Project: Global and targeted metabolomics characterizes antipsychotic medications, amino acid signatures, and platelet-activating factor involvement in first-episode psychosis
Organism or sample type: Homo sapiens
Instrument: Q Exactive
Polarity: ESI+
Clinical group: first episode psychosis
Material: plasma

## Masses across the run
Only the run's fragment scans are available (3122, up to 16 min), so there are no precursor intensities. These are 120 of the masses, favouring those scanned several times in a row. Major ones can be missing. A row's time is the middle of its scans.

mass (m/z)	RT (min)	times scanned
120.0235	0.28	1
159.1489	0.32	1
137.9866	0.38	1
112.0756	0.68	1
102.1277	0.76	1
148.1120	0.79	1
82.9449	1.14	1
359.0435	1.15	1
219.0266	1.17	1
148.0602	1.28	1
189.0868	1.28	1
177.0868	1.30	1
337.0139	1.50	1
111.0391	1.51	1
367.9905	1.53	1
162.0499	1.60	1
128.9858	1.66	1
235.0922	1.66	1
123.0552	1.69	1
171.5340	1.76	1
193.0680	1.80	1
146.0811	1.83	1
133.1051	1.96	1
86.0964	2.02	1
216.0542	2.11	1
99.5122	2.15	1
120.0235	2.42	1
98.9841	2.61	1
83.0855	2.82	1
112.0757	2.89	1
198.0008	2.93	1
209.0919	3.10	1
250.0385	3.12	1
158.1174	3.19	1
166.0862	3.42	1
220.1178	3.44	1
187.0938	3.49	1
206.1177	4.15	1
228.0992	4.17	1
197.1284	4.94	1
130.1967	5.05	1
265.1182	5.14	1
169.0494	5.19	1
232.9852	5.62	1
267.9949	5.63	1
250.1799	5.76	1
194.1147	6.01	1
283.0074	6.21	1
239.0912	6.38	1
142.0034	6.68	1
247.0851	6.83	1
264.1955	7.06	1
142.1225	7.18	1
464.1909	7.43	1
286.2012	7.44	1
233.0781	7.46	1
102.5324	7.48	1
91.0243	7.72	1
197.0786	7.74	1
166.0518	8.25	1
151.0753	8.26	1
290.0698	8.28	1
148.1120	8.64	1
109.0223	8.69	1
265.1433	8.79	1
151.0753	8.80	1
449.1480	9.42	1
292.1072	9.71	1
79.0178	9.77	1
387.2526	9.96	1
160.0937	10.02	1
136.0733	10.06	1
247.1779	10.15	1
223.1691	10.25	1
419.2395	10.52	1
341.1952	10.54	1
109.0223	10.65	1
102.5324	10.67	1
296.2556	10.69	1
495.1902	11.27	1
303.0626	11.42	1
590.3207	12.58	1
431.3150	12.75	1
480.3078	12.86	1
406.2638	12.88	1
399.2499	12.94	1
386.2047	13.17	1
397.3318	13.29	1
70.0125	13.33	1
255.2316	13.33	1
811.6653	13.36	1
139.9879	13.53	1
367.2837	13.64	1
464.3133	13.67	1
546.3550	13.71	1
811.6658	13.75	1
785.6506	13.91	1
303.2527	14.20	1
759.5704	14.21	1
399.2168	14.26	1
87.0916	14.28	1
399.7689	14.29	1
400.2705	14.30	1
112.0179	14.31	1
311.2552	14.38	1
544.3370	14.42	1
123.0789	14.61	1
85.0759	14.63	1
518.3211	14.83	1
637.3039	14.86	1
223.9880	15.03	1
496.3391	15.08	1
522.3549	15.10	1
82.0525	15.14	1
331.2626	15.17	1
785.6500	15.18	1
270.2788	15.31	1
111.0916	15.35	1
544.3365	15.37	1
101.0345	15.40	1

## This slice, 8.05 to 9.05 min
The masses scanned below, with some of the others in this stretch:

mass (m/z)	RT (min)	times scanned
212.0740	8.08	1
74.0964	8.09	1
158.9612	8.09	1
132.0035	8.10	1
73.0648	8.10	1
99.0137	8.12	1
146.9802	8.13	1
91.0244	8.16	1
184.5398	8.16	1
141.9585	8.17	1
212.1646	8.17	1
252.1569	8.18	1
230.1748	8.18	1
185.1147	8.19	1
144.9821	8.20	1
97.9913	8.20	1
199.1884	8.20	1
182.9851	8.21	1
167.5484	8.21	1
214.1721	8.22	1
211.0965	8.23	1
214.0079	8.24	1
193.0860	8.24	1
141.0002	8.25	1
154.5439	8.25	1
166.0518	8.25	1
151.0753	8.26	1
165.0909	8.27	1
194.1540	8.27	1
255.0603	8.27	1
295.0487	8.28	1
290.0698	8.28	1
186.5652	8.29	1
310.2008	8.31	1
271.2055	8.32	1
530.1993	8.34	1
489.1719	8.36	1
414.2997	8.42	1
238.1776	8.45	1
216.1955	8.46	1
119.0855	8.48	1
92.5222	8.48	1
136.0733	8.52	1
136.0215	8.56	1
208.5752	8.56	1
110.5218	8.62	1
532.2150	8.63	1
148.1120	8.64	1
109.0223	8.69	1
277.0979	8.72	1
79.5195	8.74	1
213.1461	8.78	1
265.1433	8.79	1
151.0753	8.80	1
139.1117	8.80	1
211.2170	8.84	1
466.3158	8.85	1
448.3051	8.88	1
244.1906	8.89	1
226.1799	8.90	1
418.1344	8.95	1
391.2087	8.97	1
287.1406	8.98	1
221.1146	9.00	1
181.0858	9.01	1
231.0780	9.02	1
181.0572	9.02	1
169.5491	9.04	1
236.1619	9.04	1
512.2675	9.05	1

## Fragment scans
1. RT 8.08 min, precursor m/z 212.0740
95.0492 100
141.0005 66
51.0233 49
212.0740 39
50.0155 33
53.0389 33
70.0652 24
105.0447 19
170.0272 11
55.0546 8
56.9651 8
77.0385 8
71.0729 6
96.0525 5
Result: Ion formula probably C10H14NO2S+.
Structure candidates for C10H13NO2S [M+H]+, most likely first:
- 44% 1-(benzenesulfonyl)pyrrolidine, O=S(=O)(c1ccccc1)N1CCCC1
- 56% something else
Annotated peaks:
- 50.0155 = C4H2+•
- 51.0233 = C4H3+
- 53.0389 = C4H5+
- 55.0546 = C4H7+
- 70.0652 = C4H8N+
- 77.0385 = C6H5+
- 95.0492 = C6H7O+
- 141.0005 = C6H5O2S+ (C4H9N lost)
- 170.0272 = C7H8NO2S+ (C3H6 lost)
- 212.0740 = C10H14NO2S+ precursor

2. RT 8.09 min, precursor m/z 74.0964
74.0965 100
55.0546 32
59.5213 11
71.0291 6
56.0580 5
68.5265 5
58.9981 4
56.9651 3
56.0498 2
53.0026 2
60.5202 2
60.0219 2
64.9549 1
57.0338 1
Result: Ion formula probably C4H12N+.

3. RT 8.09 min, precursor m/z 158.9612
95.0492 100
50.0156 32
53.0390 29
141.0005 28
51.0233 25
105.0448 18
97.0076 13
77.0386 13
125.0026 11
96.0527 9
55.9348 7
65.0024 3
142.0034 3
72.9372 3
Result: No formula scored well. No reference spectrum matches.

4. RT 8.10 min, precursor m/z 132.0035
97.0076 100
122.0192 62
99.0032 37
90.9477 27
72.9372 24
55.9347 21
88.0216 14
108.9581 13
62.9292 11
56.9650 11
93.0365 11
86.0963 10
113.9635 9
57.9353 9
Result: No formula scored well. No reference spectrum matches.

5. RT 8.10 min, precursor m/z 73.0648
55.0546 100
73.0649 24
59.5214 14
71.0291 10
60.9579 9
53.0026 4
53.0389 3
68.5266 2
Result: Likely formula C4H8O ([M+H]+, ion C4H9O+).
Structure candidates for C4H8O [M+H]+, most likely first:
- 34% Tetrahydrofuran, C1CCOC1
- 8% Butanone, CCC(C)=O
- 6% 2-methylpropanal, CC(C)C=O
- 3% Cyclobutanol, OC1CCC1
- 49% something else
Annotated peaks:
- 55.0546 = C4H7+ (H2O lost)
- 73.0649 = C4H9O+ precursor

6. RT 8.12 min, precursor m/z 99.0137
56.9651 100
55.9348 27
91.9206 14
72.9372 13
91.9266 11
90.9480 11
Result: Likely inorganic or metal-containing ion.

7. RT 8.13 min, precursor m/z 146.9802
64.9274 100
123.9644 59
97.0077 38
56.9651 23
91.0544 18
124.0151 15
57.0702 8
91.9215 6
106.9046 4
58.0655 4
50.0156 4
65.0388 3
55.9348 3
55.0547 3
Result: Likely inorganic or metal-containing ion.

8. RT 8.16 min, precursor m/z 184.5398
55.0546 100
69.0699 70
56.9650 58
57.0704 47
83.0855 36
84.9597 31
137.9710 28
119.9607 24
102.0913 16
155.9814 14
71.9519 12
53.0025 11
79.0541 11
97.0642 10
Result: No formula scored well. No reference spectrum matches.

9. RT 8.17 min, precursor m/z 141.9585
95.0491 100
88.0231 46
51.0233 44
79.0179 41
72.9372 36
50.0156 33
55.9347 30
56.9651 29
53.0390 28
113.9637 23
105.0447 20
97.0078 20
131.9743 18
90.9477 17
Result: Probably not a sample metabolite as such: iron adduct ion, FeC3H4NO2+.

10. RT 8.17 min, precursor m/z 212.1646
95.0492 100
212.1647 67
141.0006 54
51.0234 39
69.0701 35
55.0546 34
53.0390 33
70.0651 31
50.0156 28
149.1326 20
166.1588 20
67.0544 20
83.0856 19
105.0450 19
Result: Composition C12H22NO2+; not identified further. This scan alone may not settle the call.
Annotated peaks:
- 50.0156 = C4H2+•
- 51.0234 = C4H3+
- 53.0390 = C4H5+
- 55.0546 = C4H7+
- 67.0544 = C5H7+
- 69.0701 = C5H9+
- 70.0651 = C4H8N+
- 83.0856 = C6H11+
- 95.0492 = C6H7O+
- 149.1326 = C11H17+ (CH5NO2 lost)
- 166.1588 = C11H20N+ (CH2O2 lost)
- 212.1647 = C12H22NO2+ precursor

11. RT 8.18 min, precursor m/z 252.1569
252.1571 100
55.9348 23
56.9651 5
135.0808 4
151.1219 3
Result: Ion formula probably C12H23NNaO3+. Another ion of the same compound would help confirm this.

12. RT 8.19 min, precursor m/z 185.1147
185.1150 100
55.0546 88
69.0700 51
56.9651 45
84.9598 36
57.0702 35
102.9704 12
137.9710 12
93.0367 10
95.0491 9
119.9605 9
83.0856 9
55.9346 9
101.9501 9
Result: Ion formula probably C8H18NaO3+. This scan alone may not settle the call.
Annotated peaks:
- 55.0546 = C4H7+
- 57.0702 = C4H9+
- 69.0700 = C5H9+
- 83.0856 = C6H11+
- 185.1150 = C8H18NaO3+ precursor

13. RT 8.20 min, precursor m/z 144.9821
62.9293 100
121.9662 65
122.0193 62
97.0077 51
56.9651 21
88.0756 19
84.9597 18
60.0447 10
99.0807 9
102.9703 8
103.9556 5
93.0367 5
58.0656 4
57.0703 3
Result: No formula scored well. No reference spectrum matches.

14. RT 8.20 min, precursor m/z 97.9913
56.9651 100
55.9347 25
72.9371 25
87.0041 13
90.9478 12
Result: Likely inorganic or metal-containing ion.

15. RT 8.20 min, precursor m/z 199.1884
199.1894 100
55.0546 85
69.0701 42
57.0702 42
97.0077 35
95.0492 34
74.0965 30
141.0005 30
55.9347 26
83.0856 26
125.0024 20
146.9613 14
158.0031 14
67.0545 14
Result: Likely formula C12H23NO ([M+H]+, ion C12H24NO+). The selected precursor is its M+1 isotope peak.

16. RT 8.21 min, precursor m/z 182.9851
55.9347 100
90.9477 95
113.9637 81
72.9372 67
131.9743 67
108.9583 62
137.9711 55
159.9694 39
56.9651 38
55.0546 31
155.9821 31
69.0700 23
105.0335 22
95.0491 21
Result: Likely inorganic or metal-containing ion.

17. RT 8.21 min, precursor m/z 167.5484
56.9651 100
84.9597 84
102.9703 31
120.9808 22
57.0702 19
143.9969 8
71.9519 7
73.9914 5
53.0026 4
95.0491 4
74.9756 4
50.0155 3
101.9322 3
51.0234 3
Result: Likely inorganic or metal-containing ion.

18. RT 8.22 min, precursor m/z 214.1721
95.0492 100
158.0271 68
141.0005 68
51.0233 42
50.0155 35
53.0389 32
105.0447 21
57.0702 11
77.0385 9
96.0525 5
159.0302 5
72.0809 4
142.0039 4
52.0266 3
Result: No formula scored well. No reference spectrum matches.

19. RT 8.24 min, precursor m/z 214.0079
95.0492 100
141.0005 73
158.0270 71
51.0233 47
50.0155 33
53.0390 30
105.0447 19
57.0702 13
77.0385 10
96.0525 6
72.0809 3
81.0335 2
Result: Candidate ion formulas, none certain: C8H9NO2PS+, score 0.20. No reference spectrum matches.

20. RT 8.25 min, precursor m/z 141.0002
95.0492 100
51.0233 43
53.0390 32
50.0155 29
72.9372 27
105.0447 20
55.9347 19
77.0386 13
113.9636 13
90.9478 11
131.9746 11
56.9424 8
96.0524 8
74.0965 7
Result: Composition C6H5O2S+; not identified further. Much of the strong signal is not assigned to this ion.

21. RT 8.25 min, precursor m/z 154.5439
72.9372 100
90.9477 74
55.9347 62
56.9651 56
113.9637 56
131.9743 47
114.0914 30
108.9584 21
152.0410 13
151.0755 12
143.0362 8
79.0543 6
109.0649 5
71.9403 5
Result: Likely inorganic or metal-containing ion.

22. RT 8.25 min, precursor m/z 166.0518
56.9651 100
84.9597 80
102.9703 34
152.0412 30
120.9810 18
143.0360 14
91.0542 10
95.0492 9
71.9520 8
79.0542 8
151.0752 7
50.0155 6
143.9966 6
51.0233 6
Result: Probably not a sample metabolite as such: calcium adduct ion, CaC5H10N4+.

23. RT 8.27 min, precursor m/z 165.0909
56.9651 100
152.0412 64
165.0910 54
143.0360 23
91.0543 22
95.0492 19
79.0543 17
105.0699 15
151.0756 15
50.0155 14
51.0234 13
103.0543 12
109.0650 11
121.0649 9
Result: Composition C10H13O2+; not identified further.

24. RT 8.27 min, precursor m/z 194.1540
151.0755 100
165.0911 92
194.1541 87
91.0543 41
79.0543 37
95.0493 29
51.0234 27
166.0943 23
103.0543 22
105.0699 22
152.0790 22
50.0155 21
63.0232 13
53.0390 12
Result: Ion formula probably C12H20NO+.
Annotated peaks:
- 50.0155 = C4H2+•
- 51.0234 = C4H3+
- 53.0390 = C4H5+
- 63.0232 = C5H3+
- 79.0543 = C6H7+
- 91.0543 = C7H7+
- 95.0493 = C6H7O+ (C6H13N lost)
- 103.0543 = C8H7+
- 105.0699 = C8H9+ (C4H11NO lost)
- 194.1541 = C12H20NO+ precursor

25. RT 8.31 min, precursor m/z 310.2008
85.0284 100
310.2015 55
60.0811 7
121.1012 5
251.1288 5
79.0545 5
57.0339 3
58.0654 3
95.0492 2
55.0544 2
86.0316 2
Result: Lipid: CAR 10:3 (C17H27NO4, [M+H]+).
Annotated peaks:
- 60.0811 = C3H10N+
- 79.0545 = C6H7+
- 85.0284 = C4H5O2+
- 121.1012 = C9H13+
- 251.1288 = C14H19O4+ (C3H9N lost)
- 310.2015 = C17H28NO4+ precursor

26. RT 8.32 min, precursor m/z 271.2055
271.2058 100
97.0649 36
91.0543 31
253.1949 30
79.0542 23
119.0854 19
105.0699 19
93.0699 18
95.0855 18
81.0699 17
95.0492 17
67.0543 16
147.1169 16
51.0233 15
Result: Composition C19H27O+; not identified further. Class: Steroids and steroid derivatives.
Annotated peaks:
- 51.0233 = C4H3+
- 67.0543 = C5H7+
- 79.0542 = C6H7+
- 81.0699 = C6H9+
- 91.0543 = C7H7+
- 93.0699 = C7H9+
- 95.0492 = C6H7O+
- 95.0855 = C7H11+
- 97.0649 = C6H9O+
- 105.0699 = C8H9+
- 119.0854 = C9H11+
- 147.1169 = C11H15+
- 253.1949 = C19H25+ (H2O lost)
- 271.2058 = C19H27O+ precursor

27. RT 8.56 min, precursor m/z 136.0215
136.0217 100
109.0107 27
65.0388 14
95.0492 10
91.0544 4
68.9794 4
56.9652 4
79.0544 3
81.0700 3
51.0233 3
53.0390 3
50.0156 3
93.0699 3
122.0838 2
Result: Composition C7H6NS+; not identified further.
Annotated peaks:
- 51.0233 = C4H3+ (C3H3NS lost)
- 65.0388 = C5H5+ (C2HNS lost)
- 68.9794 = C3HS+ (C4H5N lost)
- 109.0107 = C6H5S+ (HCN lost)
- 136.0217 = C7H6NS+ precursor

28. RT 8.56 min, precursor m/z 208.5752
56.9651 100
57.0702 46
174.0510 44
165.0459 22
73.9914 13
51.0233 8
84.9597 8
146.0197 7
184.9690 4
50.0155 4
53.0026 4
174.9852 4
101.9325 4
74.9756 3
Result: No formula scored well. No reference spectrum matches.

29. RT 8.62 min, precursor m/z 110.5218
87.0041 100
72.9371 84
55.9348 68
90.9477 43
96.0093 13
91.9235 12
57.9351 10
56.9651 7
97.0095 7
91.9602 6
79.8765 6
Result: Likely inorganic or metal-containing ion.

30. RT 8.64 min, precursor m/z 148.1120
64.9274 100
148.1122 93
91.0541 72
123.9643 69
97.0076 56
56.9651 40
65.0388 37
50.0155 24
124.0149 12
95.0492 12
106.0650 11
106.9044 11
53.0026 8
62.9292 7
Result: Neutral losses: C3H6 to 106.0650. Small ions: 106.0650 C7H8N+, 91.0541 C7H7+, 65.0388 C5H5+. Commonly read as 91.0541 (benzyl or tropylium), though other structures fit. No formula scored well. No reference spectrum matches.

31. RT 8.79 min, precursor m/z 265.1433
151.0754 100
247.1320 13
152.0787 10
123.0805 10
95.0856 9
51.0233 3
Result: Composition C15H21O4+; not identified further.
Annotated peaks:
- 95.0856 = C7H11+
- 123.0805 = C8H11O+
- 151.0754 = C9H11O2+
- 247.1320 = C15H19O3+ (H2O lost)

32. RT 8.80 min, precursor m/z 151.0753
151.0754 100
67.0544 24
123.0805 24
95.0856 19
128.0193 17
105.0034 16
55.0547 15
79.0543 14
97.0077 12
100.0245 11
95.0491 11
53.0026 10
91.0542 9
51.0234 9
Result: Composition C9H11O2+; not identified further.
Annotated peaks:
- 51.0234 = C4H3+
- 53.0026 = C3HO+ (C6H10O lost)
- 55.0547 = C4H7+ (C5H4O2 lost)
- 67.0544 = C5H7+ (C4H4O2 lost)
- 79.0543 = C6H7+ (C3H4O2 lost)
- 91.0542 = C7H7+ (C2H4O2 lost)
- 95.0491 = C6H7O+ (C3H4O lost)
- 95.0856 = C7H11+ (C2O2 lost)
- 123.0805 = C8H11O+ (CO lost)
- 151.0754 = C9H11O2+ precursor

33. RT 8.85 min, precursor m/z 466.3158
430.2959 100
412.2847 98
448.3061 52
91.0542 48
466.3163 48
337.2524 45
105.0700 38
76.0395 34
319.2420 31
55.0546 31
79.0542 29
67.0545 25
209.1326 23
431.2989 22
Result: [M+H]+ of C26H43NO6. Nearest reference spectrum glycocholic acid, CC(CCC(=O)NCC(=O)O)C1CCC2C3C(O)CC4CC(O)CCC4(C)C3CC(O)C12C; the fit is partial, so an isomer is as likely.
Annotated peaks:
- 76.0395 = C2H6NO2+
- 79.0542 = C6H7+
- 105.0700 = C8H9+
- 209.1326 = C16H17+
- 319.2420 = C24H31+
- 337.2524 = C24H33O+
- 412.2847 = C26H38NO3+ (3 H2O lost)
- 430.2959 = C26H40NO4+ (2 H2O lost)
- 448.3061 = C26H42NO5+ (H2O lost)
- 466.3163 = C26H44NO6+ precursor

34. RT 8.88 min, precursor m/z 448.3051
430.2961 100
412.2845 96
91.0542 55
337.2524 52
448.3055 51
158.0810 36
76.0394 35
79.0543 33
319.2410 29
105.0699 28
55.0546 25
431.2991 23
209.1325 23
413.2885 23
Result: Comes out with scan 33, and the two masses fit one molecule, C26H43NO6, as [M+H]+ there and [M+H-H2O]+ here. So this ion is probably C26H42NO5+.
Annotated peaks:
- 55.0546 = C4H7+
- 76.0394 = C2H6NO2+
- 79.0543 = C6H7+
- 91.0542 = C7H7+
- 105.0699 = C8H9+
- 158.0810 = C7H12NO3+
- 209.1325 = C16H17+
- 319.2410 = C24H31+
- 337.2524 = C24H33O+
- 412.2845 = C26H38NO3+ (2 H2O lost)
- 430.2961 = C26H40NO4+ (H2O lost)
- 448.3055 = C26H42NO5+ precursor

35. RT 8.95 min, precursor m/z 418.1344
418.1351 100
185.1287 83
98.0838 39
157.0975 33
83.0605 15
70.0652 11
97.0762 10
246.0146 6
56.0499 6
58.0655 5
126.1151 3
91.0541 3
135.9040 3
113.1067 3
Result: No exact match. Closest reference: Thiopropazate, CC(=O)OCCN1CCN(CCCN2c3ccccc3Sc3ccc(Cl)cc32)CC1 ([M+H]+ 446.1664), shifted by -28.0313 (-C2H4). Ion C21H25ClN3O2S+, neutral C21H24ClN3O2S. The link is tentative.
Annotated peaks:
- 56.0499 = C3H6N+
- 58.0655 = C3H8N+
- 70.0652 = C4H8N+
- 83.0605 = C4H7N2+
- 97.0762 = C5H9N2+
- 157.0975 = C7H13N2O2+
- 185.1287 = C9H17N2O2+
- 246.0146 = C13H9ClNS+
- 418.1351 = C21H25ClN3O2S+ precursor

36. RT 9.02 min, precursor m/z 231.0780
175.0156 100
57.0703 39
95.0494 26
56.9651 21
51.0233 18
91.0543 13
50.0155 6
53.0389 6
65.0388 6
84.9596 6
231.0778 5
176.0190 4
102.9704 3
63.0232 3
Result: Likely formula C10H15O4P ([M+H]+, ion C10H16O4P+).
Structure candidates for C10H15O4P [M+H]+, most likely first:
- 7% (4-tert-butylphenyl) dihydrogen phosphate, CC(C)(C)c1ccc(OP(=O)(O)O)cc1
- 4% (2-tert-butylphenyl) dihydrogen phosphate, CC(C)(C)c1ccccc1OP(=O)(O)O
- 89% something else
Annotated peaks:
- 51.0233 = C4H3+
- 53.0389 = C4H5+
- 57.0703 = C4H9+
- 65.0388 = C5H5+
- 91.0543 = C7H7+
- 95.0494 = C6H7O+
- 175.0156 = C6H8O4P+ (C4H8 lost)
- 231.0778 = C10H16O4P+ precursor

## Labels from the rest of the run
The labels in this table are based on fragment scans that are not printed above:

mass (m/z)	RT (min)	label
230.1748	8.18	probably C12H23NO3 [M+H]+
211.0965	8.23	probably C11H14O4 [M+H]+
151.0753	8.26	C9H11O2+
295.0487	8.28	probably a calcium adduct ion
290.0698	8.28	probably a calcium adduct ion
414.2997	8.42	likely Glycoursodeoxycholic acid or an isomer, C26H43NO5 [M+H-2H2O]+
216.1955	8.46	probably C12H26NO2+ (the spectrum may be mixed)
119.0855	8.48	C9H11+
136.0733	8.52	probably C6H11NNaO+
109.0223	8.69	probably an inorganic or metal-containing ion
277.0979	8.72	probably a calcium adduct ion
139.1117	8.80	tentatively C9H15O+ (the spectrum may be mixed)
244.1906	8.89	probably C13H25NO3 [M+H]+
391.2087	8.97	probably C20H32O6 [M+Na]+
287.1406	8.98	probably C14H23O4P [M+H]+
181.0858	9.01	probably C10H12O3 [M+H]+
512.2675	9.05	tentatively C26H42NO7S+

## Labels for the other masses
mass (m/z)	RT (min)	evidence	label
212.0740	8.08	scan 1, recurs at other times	tentatively C10H14NO2S+ (perhaps background, or a peak's tail)
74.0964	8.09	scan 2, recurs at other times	tentatively C4H12N+ (perhaps background, or a peak's tail)
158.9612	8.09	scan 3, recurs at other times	no label (perhaps background, or a peak's tail)
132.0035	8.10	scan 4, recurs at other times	no label (perhaps background, or a peak's tail)
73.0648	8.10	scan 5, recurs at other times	probably C4H8O [M+H]+ (perhaps background, or a peak's tail)
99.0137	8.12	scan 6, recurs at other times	probably an inorganic or metal-containing ion (perhaps background, or a peak's tail)
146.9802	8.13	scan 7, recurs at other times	probably an inorganic or metal-containing ion (perhaps background, or a peak's tail)
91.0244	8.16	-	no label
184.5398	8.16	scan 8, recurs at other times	no label (perhaps background, or a peak's tail)
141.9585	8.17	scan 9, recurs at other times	probably an iron adduct ion (perhaps background, or a peak's tail)
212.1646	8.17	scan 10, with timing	probably [M+H-H2O]+ of the molecule that gives 230.1748 (C12H23NO3)
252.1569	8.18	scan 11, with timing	probably [M+Na]+ of the molecule that gives 230.1748 (C12H23NO3)
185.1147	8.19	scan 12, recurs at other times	tentatively C8H18NaO3+ (perhaps background, or a peak's tail)
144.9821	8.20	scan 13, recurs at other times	no label (perhaps background, or a peak's tail)
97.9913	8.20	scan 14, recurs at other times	probably an inorganic or metal-containing ion (perhaps background, or a peak's tail)
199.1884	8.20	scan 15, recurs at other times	perhaps an isotope peak of C12H24NO+ (perhaps background, or a peak's tail)
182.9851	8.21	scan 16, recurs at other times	probably an inorganic or metal-containing ion (perhaps background, or a peak's tail)
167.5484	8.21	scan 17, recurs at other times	probably an inorganic or metal-containing ion (perhaps background, or a peak's tail)
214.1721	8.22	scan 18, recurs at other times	no label (perhaps background, or a peak's tail)
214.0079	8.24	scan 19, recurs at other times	no label (perhaps background, or a peak's tail)
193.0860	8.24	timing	probably [M+H-H2O]+ of the molecule that gives 211.0965 (C11H14O4)
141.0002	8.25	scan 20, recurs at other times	probably C6H5O2S+ (the spectrum may be mixed) (perhaps background, or a peak's tail)
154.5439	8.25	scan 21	probably an inorganic or metal-containing ion
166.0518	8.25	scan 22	probably a calcium adduct ion
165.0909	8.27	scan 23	probably C10H13O2+
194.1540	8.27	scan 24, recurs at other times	tentatively C12H20NO+ (perhaps background, or a peak's tail)
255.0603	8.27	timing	probably [M+2Na-H]+ of the molecule that gives 211.0965 (C11H14O4)
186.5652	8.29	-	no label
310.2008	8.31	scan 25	CAR 10:3, C17H27NO4 [M+H]+
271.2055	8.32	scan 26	C19H27O+
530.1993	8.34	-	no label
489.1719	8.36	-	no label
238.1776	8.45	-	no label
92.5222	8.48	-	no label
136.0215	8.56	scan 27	C7H6NS+
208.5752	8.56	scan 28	no label
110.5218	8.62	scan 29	probably an inorganic or metal-containing ion
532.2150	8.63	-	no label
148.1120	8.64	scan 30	no label
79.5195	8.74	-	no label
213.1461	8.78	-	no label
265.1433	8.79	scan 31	C15H21O4+
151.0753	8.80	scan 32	C9H11O2+
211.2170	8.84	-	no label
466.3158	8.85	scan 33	tentatively glycocholic acid or an isomer, C26H43NO6 [M+H]+
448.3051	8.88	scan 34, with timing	probably [M+H-H2O]+ of the molecule that gives 466.3158 (tentatively glycocholic acid or an isomer)
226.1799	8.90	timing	probably [M+H-H2O]+ of the molecule that gives 244.1906 (C13H25NO3)
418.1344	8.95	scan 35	probably C21H24ClN3O2S [M+H]+
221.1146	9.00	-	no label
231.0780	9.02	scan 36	probably C10H15O4P [M+H]+
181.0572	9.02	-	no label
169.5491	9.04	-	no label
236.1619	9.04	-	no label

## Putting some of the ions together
- At 8.18 min, 3 masses probably come from one molecule, C12H23NO3: 230.1748 [M+H]+, 252.1569 [M+Na]+ and 212.1646 [M+H-H2O]+.
- At 8.23 min, 3 masses probably come from one molecule, C11H14O4: 211.0965 [M+H]+, 193.0860 [M+H-H2O]+ and 255.0603 [M+2Na-H]+.
- At 8.85 min, 2 masses probably come from one molecule, tentatively glycocholic acid or an isomer (C26H43NO6): 466.3158 [M+H]+ and 448.3051 [M+H-H2O]+.
- At 8.89 min, 2 masses probably come from one molecule, C13H25NO3: 244.1906 [M+H]+ and 226.1799 [M+H-H2O]+.